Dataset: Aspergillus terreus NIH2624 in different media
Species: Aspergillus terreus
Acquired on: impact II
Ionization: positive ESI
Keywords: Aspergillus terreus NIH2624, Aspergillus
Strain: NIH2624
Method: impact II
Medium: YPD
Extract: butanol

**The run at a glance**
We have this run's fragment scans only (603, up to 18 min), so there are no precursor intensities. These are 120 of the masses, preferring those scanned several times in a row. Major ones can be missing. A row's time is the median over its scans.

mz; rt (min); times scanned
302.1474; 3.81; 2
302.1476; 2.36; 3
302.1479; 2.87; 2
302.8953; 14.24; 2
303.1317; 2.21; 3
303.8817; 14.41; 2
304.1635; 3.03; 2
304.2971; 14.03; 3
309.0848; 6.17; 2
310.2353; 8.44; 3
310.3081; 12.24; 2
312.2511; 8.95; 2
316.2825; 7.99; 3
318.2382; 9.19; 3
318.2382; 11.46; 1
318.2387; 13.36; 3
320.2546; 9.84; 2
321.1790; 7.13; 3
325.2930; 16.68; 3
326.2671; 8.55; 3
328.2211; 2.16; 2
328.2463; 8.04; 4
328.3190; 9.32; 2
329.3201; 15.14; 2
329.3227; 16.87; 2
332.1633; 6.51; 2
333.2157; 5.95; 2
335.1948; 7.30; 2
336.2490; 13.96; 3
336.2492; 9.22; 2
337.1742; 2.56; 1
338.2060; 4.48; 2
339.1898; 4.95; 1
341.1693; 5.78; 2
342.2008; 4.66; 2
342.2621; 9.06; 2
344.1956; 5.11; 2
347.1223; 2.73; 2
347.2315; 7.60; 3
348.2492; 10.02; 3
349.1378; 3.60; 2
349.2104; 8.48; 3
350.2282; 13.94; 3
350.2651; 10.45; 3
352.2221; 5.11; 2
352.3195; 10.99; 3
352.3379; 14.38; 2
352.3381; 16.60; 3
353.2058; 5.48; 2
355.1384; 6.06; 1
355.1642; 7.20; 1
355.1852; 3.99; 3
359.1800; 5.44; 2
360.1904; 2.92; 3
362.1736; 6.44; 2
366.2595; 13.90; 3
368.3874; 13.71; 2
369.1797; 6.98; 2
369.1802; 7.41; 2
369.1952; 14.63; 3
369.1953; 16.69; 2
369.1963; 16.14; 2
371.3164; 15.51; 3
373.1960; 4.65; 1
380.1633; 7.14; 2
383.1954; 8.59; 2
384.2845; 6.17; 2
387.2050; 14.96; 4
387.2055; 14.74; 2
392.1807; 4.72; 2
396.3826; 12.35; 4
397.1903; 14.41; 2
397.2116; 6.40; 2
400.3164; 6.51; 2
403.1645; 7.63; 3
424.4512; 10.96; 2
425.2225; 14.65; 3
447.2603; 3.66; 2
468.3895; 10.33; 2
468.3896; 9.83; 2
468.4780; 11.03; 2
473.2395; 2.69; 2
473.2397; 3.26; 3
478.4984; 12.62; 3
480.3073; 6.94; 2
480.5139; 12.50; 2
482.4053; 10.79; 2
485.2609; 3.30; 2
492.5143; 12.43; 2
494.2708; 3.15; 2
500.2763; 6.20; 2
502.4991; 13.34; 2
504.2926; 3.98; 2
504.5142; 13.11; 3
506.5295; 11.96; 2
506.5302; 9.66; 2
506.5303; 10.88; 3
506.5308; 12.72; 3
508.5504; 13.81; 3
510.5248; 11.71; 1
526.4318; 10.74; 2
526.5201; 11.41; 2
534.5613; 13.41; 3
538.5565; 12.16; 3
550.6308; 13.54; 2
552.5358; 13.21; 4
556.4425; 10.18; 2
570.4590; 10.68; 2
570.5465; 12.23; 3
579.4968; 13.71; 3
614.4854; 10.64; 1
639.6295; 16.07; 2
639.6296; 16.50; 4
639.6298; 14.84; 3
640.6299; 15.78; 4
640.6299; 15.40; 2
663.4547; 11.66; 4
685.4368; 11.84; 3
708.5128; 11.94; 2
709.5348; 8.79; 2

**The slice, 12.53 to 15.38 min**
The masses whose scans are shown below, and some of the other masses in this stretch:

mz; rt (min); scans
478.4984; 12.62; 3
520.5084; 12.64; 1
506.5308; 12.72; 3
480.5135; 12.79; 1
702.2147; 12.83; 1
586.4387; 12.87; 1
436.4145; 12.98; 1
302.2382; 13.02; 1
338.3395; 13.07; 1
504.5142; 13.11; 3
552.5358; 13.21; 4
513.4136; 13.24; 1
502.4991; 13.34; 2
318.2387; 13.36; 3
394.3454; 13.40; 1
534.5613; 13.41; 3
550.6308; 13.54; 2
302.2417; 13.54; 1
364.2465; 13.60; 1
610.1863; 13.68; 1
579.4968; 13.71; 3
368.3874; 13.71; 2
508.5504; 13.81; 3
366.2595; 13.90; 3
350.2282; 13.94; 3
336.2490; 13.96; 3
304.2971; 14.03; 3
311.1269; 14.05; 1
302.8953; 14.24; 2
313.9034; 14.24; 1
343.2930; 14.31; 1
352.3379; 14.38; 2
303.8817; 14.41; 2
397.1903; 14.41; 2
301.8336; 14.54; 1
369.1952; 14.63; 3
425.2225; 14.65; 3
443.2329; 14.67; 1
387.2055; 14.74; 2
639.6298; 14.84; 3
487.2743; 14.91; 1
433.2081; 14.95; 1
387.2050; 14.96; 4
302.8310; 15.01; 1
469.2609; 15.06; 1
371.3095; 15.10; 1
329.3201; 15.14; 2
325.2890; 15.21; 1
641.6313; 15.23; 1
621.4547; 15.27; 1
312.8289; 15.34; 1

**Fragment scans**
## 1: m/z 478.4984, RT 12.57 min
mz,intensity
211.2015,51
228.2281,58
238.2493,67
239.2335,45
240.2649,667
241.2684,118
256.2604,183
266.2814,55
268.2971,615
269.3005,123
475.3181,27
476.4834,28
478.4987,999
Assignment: Ion formula probably C32H64NO+. Some main peaks are unassigned, so the spectrum may be mixed.

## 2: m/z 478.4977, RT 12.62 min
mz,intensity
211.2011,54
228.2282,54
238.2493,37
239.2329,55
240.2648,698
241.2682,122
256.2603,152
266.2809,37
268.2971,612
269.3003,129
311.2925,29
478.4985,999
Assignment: Ion formula probably C32H64NO+. Some main peaks are unassigned, so the spectrum may be mixed.

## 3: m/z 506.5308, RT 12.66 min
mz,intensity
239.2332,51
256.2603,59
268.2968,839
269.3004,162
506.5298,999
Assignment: Ion formula probably C34H68NO+. Some main peaks are unassigned, so the spectrum may be mixed.

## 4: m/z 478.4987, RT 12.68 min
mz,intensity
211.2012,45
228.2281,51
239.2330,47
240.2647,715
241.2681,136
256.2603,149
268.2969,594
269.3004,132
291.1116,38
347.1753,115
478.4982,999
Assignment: Ion formula probably C32H64NO+. Some main peaks are unassigned, so the spectrum may be mixed.

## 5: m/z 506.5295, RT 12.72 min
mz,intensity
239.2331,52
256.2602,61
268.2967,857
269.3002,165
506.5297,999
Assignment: Composition C34H68NO+; not identified further. Some main peaks are unassigned, so the spectrum may be mixed.

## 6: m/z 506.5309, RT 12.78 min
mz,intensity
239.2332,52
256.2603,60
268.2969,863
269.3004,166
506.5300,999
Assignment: Ion formula probably C34H68NO+. Some main peaks are unassigned, so the spectrum may be mixed.

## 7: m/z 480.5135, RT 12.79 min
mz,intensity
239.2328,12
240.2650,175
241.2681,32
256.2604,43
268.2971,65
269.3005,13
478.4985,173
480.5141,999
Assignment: Ion formula probably C32H66NO+.

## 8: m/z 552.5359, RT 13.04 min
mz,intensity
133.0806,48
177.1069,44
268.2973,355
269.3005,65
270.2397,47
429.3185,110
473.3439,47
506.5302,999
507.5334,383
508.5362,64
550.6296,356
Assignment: C35H70NO3+; most likely C35H69NO3 as [M+H]+. No structure assigned.

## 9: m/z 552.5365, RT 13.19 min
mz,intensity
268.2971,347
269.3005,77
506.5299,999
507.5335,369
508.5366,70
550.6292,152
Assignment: C35H70NO3+; most likely C35H69NO3 as [M+H]+. No structure assigned.
Fragment ions:
m/z 506.5299 C34H68NO+

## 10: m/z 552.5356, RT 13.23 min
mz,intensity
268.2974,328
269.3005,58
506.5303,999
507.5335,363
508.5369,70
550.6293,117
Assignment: C35H70NO3+; most likely C35H69NO3 as [M+H]+. No structure assigned.
Fragment ions:
m/z 506.5303 C34H68NO+

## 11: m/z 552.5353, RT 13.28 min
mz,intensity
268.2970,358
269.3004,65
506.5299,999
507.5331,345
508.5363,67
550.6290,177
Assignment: C35H70NO3+; most likely C35H69NO3 as [M+H]+. No structure assigned.
Fragment ions:
m/z 506.5299 C34H68NO+

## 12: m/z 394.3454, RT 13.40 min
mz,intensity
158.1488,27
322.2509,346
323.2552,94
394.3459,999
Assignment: Ion formula probably C28H44N+.

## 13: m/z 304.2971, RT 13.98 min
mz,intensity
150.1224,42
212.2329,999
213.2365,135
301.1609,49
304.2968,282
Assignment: Ion formula probably C21H38N+. A better scan would help confirm this. Some main peaks are unassigned, so the spectrum may be mixed.

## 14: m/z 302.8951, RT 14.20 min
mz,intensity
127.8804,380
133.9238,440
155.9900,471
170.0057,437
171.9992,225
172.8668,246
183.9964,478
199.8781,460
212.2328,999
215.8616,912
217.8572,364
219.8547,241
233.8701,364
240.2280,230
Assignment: Reads as inorganic or metal-containing ion.

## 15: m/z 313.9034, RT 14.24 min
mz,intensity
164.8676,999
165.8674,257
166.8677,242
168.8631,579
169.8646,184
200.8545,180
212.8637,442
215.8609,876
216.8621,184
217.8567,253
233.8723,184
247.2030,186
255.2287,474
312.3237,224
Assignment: Reads as inorganic or metal-containing ion.

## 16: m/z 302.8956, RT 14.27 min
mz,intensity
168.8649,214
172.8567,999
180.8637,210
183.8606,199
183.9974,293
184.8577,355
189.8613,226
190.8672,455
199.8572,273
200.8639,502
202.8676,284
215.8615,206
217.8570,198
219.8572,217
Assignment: Reads as inorganic or metal-containing ion.

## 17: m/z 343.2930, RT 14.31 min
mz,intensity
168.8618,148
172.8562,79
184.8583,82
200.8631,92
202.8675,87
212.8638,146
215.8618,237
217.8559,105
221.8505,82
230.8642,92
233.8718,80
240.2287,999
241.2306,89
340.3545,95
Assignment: Ion formula probably C19H39N2O3+. A better scan would help confirm this. Some main peaks are unassigned, so the spectrum may be mixed.

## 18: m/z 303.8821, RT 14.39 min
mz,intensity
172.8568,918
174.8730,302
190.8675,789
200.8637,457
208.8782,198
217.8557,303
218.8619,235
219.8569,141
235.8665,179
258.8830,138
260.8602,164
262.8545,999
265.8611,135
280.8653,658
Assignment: Reads as inorganic or metal-containing ion.

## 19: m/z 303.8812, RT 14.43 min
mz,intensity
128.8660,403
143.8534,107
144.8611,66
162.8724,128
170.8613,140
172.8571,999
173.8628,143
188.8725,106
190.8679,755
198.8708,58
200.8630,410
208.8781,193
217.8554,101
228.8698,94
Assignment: Reads as inorganic or metal-containing ion.

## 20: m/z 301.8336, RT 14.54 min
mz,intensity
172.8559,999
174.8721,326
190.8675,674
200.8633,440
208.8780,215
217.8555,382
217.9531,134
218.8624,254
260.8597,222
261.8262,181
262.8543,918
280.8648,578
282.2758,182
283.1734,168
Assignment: Reads as inorganic or metal-containing ion.

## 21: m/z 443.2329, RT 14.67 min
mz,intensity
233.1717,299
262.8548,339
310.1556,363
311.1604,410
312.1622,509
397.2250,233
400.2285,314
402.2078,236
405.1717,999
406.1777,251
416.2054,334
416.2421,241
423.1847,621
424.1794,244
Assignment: Ion formula probably C28H31N2O3+. Some main peaks are unassigned, so the spectrum may be mixed.

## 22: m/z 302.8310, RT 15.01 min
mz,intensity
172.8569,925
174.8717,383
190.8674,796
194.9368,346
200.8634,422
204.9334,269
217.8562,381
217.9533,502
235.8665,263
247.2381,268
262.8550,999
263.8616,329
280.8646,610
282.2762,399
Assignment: Reads as inorganic or metal-containing ion.

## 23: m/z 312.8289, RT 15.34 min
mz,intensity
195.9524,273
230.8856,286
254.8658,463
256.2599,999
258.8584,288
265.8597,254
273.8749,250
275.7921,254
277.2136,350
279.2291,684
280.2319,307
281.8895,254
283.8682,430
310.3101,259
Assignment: Reads as inorganic or metal-containing ion.

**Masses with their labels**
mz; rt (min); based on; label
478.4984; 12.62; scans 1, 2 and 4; tentatively C32H64NO+ (the spectrum may be mixed)
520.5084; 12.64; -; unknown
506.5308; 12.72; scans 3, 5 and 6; tentatively C34H68NO+ (the spectrum may be mixed)
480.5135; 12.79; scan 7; tentatively C32H66NO+
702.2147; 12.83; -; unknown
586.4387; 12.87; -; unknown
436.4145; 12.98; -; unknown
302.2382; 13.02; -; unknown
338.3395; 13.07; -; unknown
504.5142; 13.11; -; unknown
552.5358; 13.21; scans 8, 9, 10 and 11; probably C35H69NO3 [M+H]+
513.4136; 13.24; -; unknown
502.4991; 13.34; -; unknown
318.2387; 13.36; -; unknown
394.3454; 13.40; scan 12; tentatively C28H44N+
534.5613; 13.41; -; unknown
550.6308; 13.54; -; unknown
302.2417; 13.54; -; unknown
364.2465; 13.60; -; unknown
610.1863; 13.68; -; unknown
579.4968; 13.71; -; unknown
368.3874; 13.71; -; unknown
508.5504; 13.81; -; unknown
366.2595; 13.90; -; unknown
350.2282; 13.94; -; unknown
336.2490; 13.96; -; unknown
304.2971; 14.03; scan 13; tentatively C21H38N+ (the spectrum may be mixed)
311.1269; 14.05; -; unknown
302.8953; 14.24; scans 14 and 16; probably an inorganic or metal-containing ion
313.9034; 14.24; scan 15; probably an inorganic or metal-containing ion
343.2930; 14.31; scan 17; tentatively C19H39N2O3+ (the spectrum may be mixed)
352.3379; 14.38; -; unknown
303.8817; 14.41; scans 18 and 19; probably an inorganic or metal-containing ion
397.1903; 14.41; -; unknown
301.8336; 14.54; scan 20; probably an inorganic or metal-containing ion
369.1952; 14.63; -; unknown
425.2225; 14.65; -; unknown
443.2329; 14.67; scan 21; tentatively C28H31N2O3+ (the spectrum may be mixed)
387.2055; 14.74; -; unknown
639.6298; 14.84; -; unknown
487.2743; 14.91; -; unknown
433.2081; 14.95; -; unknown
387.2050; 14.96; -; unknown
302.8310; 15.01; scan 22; probably an inorganic or metal-containing ion
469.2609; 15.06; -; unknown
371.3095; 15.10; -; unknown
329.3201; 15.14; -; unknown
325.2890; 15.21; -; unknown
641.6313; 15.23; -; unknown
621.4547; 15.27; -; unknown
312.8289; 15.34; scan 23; probably an inorganic or metal-containing ion